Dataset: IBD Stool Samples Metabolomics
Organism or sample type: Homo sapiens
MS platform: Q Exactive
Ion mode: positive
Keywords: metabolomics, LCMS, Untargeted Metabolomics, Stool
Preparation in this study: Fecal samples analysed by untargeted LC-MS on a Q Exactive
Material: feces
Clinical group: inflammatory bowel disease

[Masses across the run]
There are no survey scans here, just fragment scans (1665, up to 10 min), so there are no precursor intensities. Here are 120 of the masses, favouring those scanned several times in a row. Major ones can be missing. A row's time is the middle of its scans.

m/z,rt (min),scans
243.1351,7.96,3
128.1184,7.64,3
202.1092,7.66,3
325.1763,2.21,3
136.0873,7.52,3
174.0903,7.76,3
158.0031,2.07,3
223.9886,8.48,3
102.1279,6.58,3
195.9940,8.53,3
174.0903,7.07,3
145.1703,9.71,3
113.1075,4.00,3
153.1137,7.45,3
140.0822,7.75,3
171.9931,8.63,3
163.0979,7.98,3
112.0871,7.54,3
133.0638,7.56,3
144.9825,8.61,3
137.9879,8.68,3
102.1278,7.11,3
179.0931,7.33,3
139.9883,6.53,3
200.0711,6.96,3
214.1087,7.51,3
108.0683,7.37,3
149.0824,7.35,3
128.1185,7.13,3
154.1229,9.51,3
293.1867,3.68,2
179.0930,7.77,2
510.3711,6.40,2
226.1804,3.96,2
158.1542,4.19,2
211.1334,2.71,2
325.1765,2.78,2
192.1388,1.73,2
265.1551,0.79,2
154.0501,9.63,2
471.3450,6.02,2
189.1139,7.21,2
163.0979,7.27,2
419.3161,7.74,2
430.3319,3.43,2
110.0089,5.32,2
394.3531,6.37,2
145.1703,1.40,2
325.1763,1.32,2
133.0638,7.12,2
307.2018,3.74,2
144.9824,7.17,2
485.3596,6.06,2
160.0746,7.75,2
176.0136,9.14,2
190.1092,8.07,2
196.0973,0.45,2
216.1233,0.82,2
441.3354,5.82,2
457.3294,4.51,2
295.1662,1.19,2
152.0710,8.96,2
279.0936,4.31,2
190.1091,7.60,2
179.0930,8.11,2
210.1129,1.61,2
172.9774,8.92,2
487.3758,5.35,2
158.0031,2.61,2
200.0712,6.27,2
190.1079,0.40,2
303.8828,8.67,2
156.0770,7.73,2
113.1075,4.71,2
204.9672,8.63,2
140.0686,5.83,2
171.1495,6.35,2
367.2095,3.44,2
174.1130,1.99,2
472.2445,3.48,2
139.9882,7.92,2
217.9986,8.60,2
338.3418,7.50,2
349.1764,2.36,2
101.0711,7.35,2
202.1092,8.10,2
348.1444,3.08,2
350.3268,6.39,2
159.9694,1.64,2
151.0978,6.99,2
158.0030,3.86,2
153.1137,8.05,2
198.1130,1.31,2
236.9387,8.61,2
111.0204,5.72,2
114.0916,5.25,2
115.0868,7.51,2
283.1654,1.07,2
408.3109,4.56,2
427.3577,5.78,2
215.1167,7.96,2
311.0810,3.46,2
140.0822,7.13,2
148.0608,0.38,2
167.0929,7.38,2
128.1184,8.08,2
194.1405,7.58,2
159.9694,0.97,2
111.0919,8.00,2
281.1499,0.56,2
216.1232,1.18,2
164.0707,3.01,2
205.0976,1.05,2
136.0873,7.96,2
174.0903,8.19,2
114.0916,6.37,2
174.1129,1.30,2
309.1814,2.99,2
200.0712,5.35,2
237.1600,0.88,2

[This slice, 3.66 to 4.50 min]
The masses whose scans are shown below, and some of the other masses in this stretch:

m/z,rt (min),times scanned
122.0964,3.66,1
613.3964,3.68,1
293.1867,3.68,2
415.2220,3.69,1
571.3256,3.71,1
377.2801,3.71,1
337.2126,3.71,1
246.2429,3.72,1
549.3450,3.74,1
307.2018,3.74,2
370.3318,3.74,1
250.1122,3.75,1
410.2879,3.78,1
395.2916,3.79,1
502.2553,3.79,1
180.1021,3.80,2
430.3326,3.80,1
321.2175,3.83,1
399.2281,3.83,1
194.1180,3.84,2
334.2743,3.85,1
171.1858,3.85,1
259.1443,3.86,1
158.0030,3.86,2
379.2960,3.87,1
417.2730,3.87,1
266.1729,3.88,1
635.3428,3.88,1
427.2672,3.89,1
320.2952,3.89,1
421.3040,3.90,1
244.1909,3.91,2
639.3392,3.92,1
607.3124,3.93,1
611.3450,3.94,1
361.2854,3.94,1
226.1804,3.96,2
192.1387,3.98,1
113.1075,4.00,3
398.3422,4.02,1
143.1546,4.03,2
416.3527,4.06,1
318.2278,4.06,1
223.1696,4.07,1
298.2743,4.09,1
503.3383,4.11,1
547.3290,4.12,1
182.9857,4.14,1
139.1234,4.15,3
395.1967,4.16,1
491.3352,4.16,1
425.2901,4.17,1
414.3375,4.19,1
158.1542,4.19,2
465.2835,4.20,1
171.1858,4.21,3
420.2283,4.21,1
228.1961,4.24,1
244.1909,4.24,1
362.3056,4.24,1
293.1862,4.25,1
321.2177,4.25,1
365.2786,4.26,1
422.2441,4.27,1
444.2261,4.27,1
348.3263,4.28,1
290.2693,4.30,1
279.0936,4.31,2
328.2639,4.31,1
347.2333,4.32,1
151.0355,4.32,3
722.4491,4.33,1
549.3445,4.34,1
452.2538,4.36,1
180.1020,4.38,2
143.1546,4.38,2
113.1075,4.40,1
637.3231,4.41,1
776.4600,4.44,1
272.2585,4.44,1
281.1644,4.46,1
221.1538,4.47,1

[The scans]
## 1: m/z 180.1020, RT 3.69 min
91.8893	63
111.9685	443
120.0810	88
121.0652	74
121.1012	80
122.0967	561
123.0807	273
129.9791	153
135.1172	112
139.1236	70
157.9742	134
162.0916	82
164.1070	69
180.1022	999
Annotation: The ion is C10H14NO2+. Confidence 0.99.
Assigned peaks:
- 120.0810: C8H10N+
- 121.0652: C8H9O+
- 121.1012: C9H13+
- 122.0967: C8H12N+
- 123.0807: C8H11O+
- 162.0916: C10H12NO+
- 180.1022: C10H14NO2+ (precursor)

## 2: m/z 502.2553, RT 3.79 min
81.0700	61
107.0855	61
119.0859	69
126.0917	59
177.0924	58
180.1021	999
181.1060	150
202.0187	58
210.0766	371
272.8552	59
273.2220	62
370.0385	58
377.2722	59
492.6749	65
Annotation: Tentative composition C26H36N3O7+. Confidence 0.53.
Assigned peaks:
- 81.0700: C6H9+
- 107.0855: C8H11+
- 119.0859: C9H11+
- 126.0917: C7H12NO+
- 177.0924: C11H13O2+
- 180.1021: C10H14NO2+
- 210.0766: C10H12NO4+
- 273.2220: C19H29O+

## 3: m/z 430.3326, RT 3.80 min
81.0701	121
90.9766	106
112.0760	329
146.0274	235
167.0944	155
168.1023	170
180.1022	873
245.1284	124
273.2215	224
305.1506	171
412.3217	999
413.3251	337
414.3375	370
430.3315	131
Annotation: The ion is C27H44NO3+. Confidence 1.00.
Assigned peaks:
- 81.0701: C6H9+
- 112.0760: C6H10NO+
- 167.0944: C9H13NO2+•
- 168.1023: C9H14NO2+
- 180.1022: C10H14NO2+
- 273.2215: C19H29O+
- 412.3217: C27H42NO2+
- 430.3315: C27H44NO3+ (precursor)

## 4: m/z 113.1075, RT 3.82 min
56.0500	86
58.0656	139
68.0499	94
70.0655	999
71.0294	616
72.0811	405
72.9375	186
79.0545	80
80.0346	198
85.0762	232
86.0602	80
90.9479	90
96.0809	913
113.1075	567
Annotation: The ion is C6H13N2+. Confidence 1.00.
Assigned peaks:
- 56.0500: C3H6N+
- 58.0656: C3H8N+
- 68.0499: C4H6N+
- 70.0655: C4H8N+
- 72.0811: C4H10N+
- 85.0762: C4H9N2+
- 96.0809: C6H10N+
- 113.1075: C6H13N2+ (precursor)

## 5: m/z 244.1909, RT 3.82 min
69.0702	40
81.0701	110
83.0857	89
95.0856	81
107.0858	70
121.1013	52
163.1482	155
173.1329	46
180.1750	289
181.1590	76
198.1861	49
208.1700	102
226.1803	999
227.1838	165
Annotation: Likely formula C13H25NO3 ([M+H]+, ion C13H26NO3+). Confidence 0.98. Class: Fatty Acyls.
Candidates for C13H25NO3 [M+H]+, with the chance of each:
- 13-amino-13-oxotridecanoic acid, NC(=O)CCCCCCCCCCCC(=O)O (in silico) (0.21)
- other (0.79)
Assigned peaks:
- 81.0701: C6H9+
- 83.0857: C6H11+
- 95.0856: C7H11+
- 107.0858: C8H11+
- 121.1013: C9H13+
- 163.1482: C12H19+
- 173.1329: C13H17+
- 180.1750: C12H22N+
- 181.1590: C12H21O+
- 198.1861: C12H24NO+
- 208.1700: C13H22NO+
- 226.1803: C13H24NO2+

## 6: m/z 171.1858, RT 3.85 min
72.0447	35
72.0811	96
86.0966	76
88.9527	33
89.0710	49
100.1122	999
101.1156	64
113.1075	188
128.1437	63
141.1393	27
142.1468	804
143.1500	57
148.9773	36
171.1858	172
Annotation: Likely formula C10H22N2 ([M+H]+, ion C10H23N2+). Confidence 0.89.
Candidates for C10H22N2 [M+H]+, with the chance of each:
- N,N,N',N'-tetraethylethene-1,2-diamine, CCN(C=CN(CC)CC)CC (0.17)
- other (0.83)
Assigned peaks:
- 72.0811: C4H10N+
- 86.0966: C5H12N+
- 100.1122: C6H14N+
- 113.1075: C6H13N2+
- 128.1437: C8H18N+
- 171.1858: C10H23N2+ (precursor)

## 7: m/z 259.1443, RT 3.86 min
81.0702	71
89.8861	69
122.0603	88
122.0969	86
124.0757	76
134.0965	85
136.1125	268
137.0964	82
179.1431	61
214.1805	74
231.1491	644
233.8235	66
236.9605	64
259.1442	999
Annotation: Tentative composition C15H19N2O2+. Confidence 0.72.
Assigned peaks:
- 81.0702: C6H9+
- 122.0603: C7H8NO+
- 122.0969: C8H12N+
- 124.0757: C7H10NO+
- 134.0965: C9H12N+
- 136.1125: C9H14N+
- 137.0964: C9H13O+
- 231.1491: C14H19N2O+
- 259.1442: C15H19N2O2+ (precursor)

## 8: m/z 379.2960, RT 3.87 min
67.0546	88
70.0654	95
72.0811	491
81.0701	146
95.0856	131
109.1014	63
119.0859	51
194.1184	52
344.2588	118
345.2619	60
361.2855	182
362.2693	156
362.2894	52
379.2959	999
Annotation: Likely formula C22H38N2O3 ([M+H]+, ion C22H39N2O3+). Confidence 0.80.
Assigned peaks:
- 67.0546: C5H7+
- 70.0654: C4H8N+
- 72.0811: C4H10N+
- 81.0701: C6H9+
- 95.0856: C7H11+
- 109.1014: C8H13+
- 119.0859: C9H11+
- 194.1184: C11H16NO2+
- 344.2588: C22H34NO2+
- 361.2855: C22H37N2O2+
- 362.2693: C22H36NO3+
- 379.2959: C22H39N2O3+ (precursor)

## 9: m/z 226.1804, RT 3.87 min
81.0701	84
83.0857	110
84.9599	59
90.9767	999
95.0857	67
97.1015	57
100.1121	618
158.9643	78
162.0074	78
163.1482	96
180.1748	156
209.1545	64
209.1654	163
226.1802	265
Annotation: The ion is C13H24NO2+. This scan alone may not settle the call. Much of the strong signal is not assigned to this ion.

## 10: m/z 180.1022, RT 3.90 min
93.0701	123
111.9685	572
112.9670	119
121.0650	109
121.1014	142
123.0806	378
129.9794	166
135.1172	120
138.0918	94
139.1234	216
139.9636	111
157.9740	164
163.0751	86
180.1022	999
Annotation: Likely formula C10H13NO2 ([M+H]+, ion C10H14NO2+).

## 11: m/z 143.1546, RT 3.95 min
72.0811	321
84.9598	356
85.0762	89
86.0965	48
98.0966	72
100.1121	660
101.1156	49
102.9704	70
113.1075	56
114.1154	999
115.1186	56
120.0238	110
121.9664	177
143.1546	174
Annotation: Likely formula C8H18N2 ([M+H]+, ion C8H19N2+). Confidence 0.74.
Assigned peaks:
- 72.0811: C4H10N+
- 85.0762: C4H9N2+
- 86.0965: C5H12N+
- 98.0966: C6H12N+
- 100.1121: C6H14N+
- 113.1075: C6H13N2+
- 143.1546: C8H19N2+ (precursor)

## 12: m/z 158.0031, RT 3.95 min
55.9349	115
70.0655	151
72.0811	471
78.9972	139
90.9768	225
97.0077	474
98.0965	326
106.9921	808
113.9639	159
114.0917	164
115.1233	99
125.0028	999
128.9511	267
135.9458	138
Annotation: Not annotated.

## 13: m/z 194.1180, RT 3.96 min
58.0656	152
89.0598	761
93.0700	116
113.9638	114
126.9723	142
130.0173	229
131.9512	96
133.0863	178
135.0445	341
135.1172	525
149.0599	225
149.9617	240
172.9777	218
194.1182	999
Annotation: Tentative composition C11H16NO2+. This scan alone may not settle the call. Confidence 0.80.
Assigned peaks:
- 58.0656: C3H8N+
- 93.0700: C7H9+
- 135.0445: C8H7O2+
- 135.1172: C10H15+
- 149.0599: C9H9O2+
- 194.1182: C11H16NO2+ (precursor)

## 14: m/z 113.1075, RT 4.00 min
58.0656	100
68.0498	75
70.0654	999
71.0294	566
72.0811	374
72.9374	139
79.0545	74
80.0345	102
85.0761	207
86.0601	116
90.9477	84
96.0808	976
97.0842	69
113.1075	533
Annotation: The ion is C6H13N2+. Confidence 1.00.
Assigned peaks:
- 58.0656: C3H8N+
- 68.0498: C4H6N+
- 70.0654: C4H8N+
- 72.0811: C4H10N+
- 85.0761: C4H9N2+
- 96.0808: C6H10N+
- 113.1075: C6H13N2+ (precursor)

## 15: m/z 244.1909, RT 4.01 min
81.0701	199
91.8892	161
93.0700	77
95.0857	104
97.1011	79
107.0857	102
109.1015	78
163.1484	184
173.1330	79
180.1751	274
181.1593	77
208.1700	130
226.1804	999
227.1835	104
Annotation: Likely formula C13H25NO3 ([M+H]+, ion C13H26NO3+). Confidence 0.95. Class: Fatty Acyls.
Candidates for C13H25NO3 [M+H]+, with the chance of each:
- 13-amino-13-oxotridecanoic acid, NC(=O)CCCCCCCCCCCC(=O)O (in silico) (0.21)
- other (0.79)
Assigned peaks:
- 81.0701: C6H9+
- 93.0700: C7H9+
- 95.0857: C7H11+
- 97.1011: C7H13+
- 107.0857: C8H11+
- 109.1015: C8H13+
- 163.1484: C12H19+
- 173.1330: C13H17+
- 180.1751: C12H22N+
- 181.1593: C12H21O+
- 208.1700: C13H22NO+
- 226.1804: C13H24NO2+

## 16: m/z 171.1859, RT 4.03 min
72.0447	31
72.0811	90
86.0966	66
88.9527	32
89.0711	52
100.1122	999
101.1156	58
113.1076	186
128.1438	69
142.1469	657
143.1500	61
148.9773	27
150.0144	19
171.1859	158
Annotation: Likely formula C10H22N2 ([M+H]+, ion C10H23N2+). Confidence 0.89.
Candidates for C10H22N2 [M+H]+, with the chance of each:
- N,N,N',N'-tetraethylethene-1,2-diamine, CCN(C=CN(CC)CC)CC (0.17)
- other (0.83)
Assigned peaks:
- 72.0811: C4H10N+
- 86.0966: C5H12N+
- 100.1122: C6H14N+
- 113.1076: C6H13N2+
- 128.1438: C8H18N+
- 171.1859: C10H23N2+ (precursor)

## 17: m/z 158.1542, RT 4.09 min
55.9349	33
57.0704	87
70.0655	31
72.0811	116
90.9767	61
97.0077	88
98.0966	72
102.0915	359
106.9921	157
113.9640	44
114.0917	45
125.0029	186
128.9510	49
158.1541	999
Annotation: The ion is C9H20NO+. Confidence 1.00.
Assigned peaks:
- 57.0704: C4H9+
- 70.0655: C4H8N+
- 72.0811: C4H10N+
- 98.0966: C6H12N+
- 102.0915: C5H12NO+
- 114.0917: C6H12NO+
- 158.1541: C9H20NO+ (precursor)

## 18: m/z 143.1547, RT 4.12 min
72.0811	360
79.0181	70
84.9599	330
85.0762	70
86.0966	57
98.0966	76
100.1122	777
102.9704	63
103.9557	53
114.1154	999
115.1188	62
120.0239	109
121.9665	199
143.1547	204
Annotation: Likely formula C8H18N2 ([M+H]+, ion C8H19N2+). Confidence 0.74.
Assigned peaks:
- 72.0811: C4H10N+
- 85.0762: C4H9N2+
- 86.0966: C5H12N+
- 98.0966: C6H12N+
- 100.1122: C6H14N+
- 143.1547: C8H19N2+ (precursor)

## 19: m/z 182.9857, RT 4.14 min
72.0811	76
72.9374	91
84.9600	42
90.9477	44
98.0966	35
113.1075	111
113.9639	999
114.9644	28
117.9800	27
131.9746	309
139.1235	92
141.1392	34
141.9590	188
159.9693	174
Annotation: Reads as inorganic or metal-containing ion. Confidence 0.80.

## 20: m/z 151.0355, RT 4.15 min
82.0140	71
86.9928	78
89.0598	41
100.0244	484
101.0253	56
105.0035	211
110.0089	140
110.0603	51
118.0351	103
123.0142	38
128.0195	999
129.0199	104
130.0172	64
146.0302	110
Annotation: Reads as magnesium adduct ion (MgC5H7N2O2+). Confidence 0.79.

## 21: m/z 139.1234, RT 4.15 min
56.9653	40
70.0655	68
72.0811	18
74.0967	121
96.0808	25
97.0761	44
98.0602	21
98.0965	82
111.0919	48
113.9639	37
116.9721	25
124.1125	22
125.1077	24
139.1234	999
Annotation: Tentative composition C8H15N2+. This spectrum alone may not be enough to confirm it. Confidence 0.73.
Assigned peaks:
- 70.0655: C4H8N+
- 72.0811: C4H10N+
- 74.0967: C4H12N+
- 96.0808: C6H10N+
- 97.0761: C5H9N2+
- 98.0965: C6H12N+
- 111.0919: C6H11N2+
- 125.1077: C7H13N2+
- 139.1234: C8H15N2+ (precursor)

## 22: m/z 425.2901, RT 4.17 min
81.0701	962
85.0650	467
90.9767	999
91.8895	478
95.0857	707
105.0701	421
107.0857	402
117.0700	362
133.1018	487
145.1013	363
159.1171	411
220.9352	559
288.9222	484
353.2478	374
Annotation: Tentative composition C24H41O6+. Confidence 0.80.
Candidates for C24H40O6 [M+H]+, with the chance of each:
- CC(CC(O)C(=O)O)C1(O)CCC2C3C(O)CC4CC(O)CCC4(C)C3CCC21C (0.07)
- 3alpha,5beta,7alpha,23-Tetrahydroxycholan-24-oic Acid, CC(CC(O)C(=O)O)C1CCC2C3C(O)CC4(O)CC(O)CCC4(C)C3CCC12C (0.05)
- CC(CCC(=O)O)C1CCC2C3C(O)C(O)C4CC(O)C(O)CC4(C)C3CCC12C (0.04)
- other (0.84)
Assigned peaks:
- 81.0701: C6H9+
- 85.0650: C5H9O+
- 95.0857: C7H11+
- 105.0701: C8H9+
- 107.0857: C8H11+
- 117.0700: C9H9+
- 133.1018: C10H13+
- 145.1013: C11H13+
- 159.1171: C12H15+
- 353.2478: C24H33O2+

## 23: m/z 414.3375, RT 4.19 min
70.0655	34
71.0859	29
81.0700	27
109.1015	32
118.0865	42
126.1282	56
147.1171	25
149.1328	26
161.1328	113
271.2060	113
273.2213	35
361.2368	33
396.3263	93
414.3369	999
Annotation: Tentatively Solasodine, CC1CCC2(NC1)OC1CC3C4CC=C5CC(O)CCC5(C)C4CCC3(C)C1C2C (C27H43NO2, [M+H]+). Confidence 0.51. Class: Steroids and steroid derivatives.
Candidates for C27H43NO2 [M+H]+, with the chance of each:
- Solasodine, CC1CCC2(NC1)OC1CC3C4CC=C5CC(O)CCC5(C)C4CCC3(C)C1C2C (0.51)
- CC1CCC2(NC1)OC1CC3C4CCC5CCC=C(O)C5(C)C4CCC3(C)C1C2C (0.13)
- other (0.36)
Assigned peaks:
- 70.0655: C4H8N+
- 71.0859: C5H11+
- 81.0700: C6H9+
- 109.1015: C8H13+
- 118.0865: C5H12NO2+
- 126.1282: C8H16N+
- 147.1171: C11H15+
- 149.1328: C11H17+
- 161.1328: C12H17+
- 271.2060: C19H27O+
- 273.2213: C19H29O+
- 396.3263: C27H42NO+
- 414.3369: C27H44NO2+ (precursor)

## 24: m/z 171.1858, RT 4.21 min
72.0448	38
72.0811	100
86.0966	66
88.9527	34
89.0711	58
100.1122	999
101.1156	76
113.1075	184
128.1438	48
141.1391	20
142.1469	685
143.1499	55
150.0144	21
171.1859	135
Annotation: Likely formula C10H22N2 ([M+H]+, ion C10H23N2+). Confidence 0.89.
Candidates for C10H22N2 [M+H]+, with the chance of each:
- N,N,N',N'-tetraethylethene-1,2-diamine, CCN(C=CN(CC)CC)CC (0.17)
- other (0.83)
Assigned peaks:
- 72.0811: C4H10N+
- 86.0966: C5H12N+
- 100.1122: C6H14N+
- 113.1075: C6H13N2+
- 128.1438: C8H18N+
- 171.1859: C10H23N2+ (precursor)

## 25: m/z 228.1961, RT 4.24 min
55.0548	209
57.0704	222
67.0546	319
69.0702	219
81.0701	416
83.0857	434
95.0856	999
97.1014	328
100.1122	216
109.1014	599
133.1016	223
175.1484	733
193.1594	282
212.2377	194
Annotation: The ion is C13H26NO2+. Confidence 1.00. Class: Fatty Acyls.
Assigned peaks:
- 55.0548: C4H7+
- 57.0704: C4H9+
- 67.0546: C5H7+
- 69.0702: C5H9+
- 81.0701: C6H9+
- 83.0857: C6H11+
- 95.0856: C7H11+
- 97.1014: C7H13+
- 100.1122: C6H14N+
- 109.1014: C8H13+
- 133.1016: C10H13+
- 175.1484: C13H19+
- 193.1594: C13H21O+

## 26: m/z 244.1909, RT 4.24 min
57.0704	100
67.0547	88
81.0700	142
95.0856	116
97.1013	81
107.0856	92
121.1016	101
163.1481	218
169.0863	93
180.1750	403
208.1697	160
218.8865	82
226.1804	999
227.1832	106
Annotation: Likely formula C13H25NO3 ([M+H]+, ion C13H26NO3+). Confidence 0.93. Class: Fatty Acyls.
Candidates for C13H25NO3 [M+H]+, with the chance of each:
- 13-amino-13-oxotridecanoic acid, NC(=O)CCCCCCCCCCCC(=O)O (in silico) (0.21)
- other (0.79)
Assigned peaks:
- 57.0704: C4H9+
- 67.0547: C5H7+
- 81.0700: C6H9+
- 95.0856: C7H11+
- 97.1013: C7H13+
- 107.0856: C8H11+
- 121.1016: C9H13+
- 163.1481: C12H19+
- 180.1750: C12H22N+
- 208.1697: C13H22NO+
- 226.1804: C13H24NO2+

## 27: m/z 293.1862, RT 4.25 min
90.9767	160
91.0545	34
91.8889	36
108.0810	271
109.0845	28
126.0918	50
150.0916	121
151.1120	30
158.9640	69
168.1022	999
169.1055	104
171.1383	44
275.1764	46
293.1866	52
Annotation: The ion is C16H25N2O3+. Confidence 0.98.
Assigned peaks:
- 108.0810: C7H10N+
- 126.0918: C7H12NO+
- 150.0916: C9H12NO+
- 168.1022: C9H14NO2+
- 171.1383: C10H19O2+
- 275.1764: C16H23N2O2+
- 293.1866: C16H25N2O3+ (precursor)

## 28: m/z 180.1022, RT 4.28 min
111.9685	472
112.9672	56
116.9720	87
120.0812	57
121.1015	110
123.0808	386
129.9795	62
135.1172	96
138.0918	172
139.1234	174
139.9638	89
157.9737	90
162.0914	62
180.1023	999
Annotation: The ion is C10H14NO2+.

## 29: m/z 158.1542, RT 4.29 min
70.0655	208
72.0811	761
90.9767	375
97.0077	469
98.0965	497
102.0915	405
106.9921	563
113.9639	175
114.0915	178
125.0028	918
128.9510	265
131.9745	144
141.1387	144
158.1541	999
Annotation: Tentative composition C9H20NO+. Much of the strong signal is not assigned to this ion.

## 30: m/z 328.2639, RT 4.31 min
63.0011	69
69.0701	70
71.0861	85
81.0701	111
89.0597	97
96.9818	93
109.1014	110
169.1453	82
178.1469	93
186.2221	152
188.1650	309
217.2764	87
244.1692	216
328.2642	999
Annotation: The ion is C22H34NO+. This scan alone may not settle the call.

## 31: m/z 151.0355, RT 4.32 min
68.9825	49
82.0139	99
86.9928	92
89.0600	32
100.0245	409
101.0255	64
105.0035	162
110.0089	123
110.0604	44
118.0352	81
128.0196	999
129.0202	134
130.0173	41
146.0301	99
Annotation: Reads as magnesium adduct ion (MgC5H7N2O2+). Confidence 0.79.

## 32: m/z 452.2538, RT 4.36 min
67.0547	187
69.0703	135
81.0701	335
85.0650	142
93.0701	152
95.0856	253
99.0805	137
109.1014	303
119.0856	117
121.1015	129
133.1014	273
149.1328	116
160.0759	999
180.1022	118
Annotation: Tentative composition C26H34N3O4+. This scan alone may not settle the call. Confidence 0.77.
Assigned peaks:
- 67.0547: C5H7+
- 69.0703: C5H9+
- 81.0701: C6H9+
- 85.0650: C5H9O+
- 93.0701: C7H9+
- 95.0856: C7H11+
- 99.0805: C6H11O+
- 109.1014: C8H13+
- 119.0856: C9H11+
- 121.1015: C9H13+
- 133.1014: C10H13+
- 149.1328: C11H17+
- 160.0759: C10H10NO+
- 180.1022: C10H14NO2+

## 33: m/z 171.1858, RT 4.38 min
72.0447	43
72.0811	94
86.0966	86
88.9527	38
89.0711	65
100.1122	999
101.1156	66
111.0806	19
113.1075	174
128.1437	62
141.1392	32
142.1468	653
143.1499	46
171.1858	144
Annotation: Likely formula C10H22N2 ([M+H]+, ion C10H23N2+). Confidence 0.89.
Candidates for C10H22N2 [M+H]+, with the chance of each:
- N,N,N',N'-tetraethylethene-1,2-diamine, CCN(C=CN(CC)CC)CC (0.17)
- other (0.83)
Assigned peaks:
- 72.0811: C4H10N+
- 86.0966: C5H12N+
- 100.1122: C6H14N+
- 113.1075: C6H13N2+
- 128.1437: C8H18N+
- 171.1858: C10H23N2+ (precursor)

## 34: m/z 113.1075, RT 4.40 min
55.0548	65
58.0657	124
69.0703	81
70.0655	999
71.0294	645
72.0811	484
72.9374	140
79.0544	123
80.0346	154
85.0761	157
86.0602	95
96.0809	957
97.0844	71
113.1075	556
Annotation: The ion is C6H13N2+. Confidence 1.00.
Assigned peaks:
- 55.0548: C4H7+
- 58.0657: C3H8N+
- 69.0703: C5H9+
- 70.0655: C4H8N+
- 72.0811: C4H10N+
- 85.0761: C4H9N2+
- 96.0809: C6H10N+
- 113.1075: C6H13N2+ (precursor)

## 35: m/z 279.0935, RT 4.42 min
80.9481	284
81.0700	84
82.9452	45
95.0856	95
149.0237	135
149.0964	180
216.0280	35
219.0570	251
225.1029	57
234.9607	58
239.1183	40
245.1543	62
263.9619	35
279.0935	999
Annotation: Tentative composition C18H16OP+.

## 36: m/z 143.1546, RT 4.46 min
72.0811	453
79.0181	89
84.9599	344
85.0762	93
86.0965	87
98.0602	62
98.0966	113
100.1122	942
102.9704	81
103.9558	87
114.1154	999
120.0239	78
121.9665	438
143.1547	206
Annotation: Likely formula C8H18N2 ([M+H]+, ion C8H19N2+). Confidence 0.73.
Assigned peaks:
- 72.0811: C4H10N+
- 85.0762: C4H9N2+
- 86.0965: C5H12N+
- 98.0966: C6H12N+
- 100.1122: C6H14N+
- 143.1547: C8H19N2+ (precursor)

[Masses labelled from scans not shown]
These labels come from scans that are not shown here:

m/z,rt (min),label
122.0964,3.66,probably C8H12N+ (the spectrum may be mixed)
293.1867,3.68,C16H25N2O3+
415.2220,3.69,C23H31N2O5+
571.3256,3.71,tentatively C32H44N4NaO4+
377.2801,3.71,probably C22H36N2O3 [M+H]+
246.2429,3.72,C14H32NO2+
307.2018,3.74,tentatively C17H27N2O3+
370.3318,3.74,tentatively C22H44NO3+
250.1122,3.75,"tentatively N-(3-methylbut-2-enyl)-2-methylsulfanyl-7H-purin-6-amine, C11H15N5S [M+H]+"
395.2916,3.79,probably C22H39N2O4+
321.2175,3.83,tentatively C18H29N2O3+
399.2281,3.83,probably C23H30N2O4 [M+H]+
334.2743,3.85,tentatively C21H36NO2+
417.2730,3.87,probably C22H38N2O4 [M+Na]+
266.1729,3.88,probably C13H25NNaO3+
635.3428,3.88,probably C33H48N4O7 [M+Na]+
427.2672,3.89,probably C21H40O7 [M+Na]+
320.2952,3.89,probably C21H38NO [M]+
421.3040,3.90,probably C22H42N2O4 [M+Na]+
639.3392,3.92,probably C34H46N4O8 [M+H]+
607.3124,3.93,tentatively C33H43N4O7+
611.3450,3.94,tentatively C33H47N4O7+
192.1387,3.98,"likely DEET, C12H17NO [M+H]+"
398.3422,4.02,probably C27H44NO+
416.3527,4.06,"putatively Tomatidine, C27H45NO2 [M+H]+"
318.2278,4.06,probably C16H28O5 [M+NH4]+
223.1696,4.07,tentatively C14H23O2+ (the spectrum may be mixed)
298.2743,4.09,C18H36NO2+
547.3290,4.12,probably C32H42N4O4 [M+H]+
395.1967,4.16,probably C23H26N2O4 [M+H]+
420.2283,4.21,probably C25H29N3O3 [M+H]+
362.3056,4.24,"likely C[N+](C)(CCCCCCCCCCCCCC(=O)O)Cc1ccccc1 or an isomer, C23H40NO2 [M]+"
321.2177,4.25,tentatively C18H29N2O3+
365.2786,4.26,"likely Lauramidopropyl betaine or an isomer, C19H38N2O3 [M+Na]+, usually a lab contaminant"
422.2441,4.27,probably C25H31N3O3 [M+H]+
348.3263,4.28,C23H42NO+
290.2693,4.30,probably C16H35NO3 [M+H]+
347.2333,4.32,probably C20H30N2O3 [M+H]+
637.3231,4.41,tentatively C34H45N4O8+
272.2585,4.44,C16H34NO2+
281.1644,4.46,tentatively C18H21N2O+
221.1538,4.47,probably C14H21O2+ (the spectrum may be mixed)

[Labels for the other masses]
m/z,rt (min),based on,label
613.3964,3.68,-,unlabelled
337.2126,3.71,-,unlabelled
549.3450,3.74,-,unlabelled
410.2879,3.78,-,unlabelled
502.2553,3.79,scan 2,tentatively C26H36N3O7+
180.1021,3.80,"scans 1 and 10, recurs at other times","probably C10H13NO2 [M+H]+ (perhaps background, or a peak's tail)"
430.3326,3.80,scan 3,C27H44NO3+
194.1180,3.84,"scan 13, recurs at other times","tentatively C11H16NO2+ (perhaps background, or a peak's tail)"
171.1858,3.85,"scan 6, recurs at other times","probably C10H22N2 [M+H]+ (perhaps background, or a peak's tail)"
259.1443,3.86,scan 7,tentatively C15H19N2O2+
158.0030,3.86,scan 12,unlabelled
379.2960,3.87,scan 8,probably C22H38N2O3 [M+H]+
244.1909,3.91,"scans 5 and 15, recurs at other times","probably C13H25NO3 [M+H]+ (perhaps background, or a peak's tail)"
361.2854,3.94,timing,probably [M+H-H2O]+ of the molecule that gives 379.2960 (C22H38N2O3)
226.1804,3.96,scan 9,probably C13H24NO2+ (the spectrum may be mixed)
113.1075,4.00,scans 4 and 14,C6H13N2+
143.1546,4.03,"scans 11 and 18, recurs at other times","probably C8H18N2 [M+H]+ (perhaps background, or a peak's tail)"
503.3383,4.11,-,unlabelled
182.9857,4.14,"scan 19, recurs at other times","probably an inorganic or metal-containing ion (perhaps background, or a peak's tail)"
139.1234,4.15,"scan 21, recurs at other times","tentatively C8H15N2+ (perhaps background, or a peak's tail)"
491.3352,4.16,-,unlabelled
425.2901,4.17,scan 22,tentatively C24H41O6+
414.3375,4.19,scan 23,"tentatively Solasodine, C27H43NO2 [M+H]+"
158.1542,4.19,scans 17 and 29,C9H20NO+
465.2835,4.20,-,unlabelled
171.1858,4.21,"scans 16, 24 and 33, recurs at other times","probably C10H22N2 [M+H]+ (perhaps background, or a peak's tail)"
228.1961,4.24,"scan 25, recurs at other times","C13H26NO2+ (perhaps background, or a peak's tail)"
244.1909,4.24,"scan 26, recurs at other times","probably C13H25NO3 [M+H]+ (perhaps background, or a peak's tail)"
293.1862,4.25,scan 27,C16H25N2O3+
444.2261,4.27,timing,probably [M+Na]+ of the molecule that gives 422.2441 (C25H31N3O3)
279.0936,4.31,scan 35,tentatively C18H16OP+
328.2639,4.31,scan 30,probably C22H34NO+
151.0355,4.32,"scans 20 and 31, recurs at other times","probably a magnesium adduct ion (perhaps background, or a peak's tail)"
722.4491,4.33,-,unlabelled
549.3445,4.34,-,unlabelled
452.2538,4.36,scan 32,tentatively C26H34N3O4+
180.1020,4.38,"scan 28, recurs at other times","probably C10H14NO2+ (perhaps background, or a peak's tail)"
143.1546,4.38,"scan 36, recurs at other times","probably C8H18N2 [M+H]+ (perhaps background, or a peak's tail)"
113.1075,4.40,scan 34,C6H13N2+
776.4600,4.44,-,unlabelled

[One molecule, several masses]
- At 3.87 min, 2 masses probably come from one molecule, C22H38N2O3: 379.2960 [M+H]+ and 361.2854 [M+H-H2O]+.
- At 4.27 min, 2 masses probably come from one molecule, C25H31N3O3: 422.2441 [M+H]+ and 444.2261 [M+Na]+.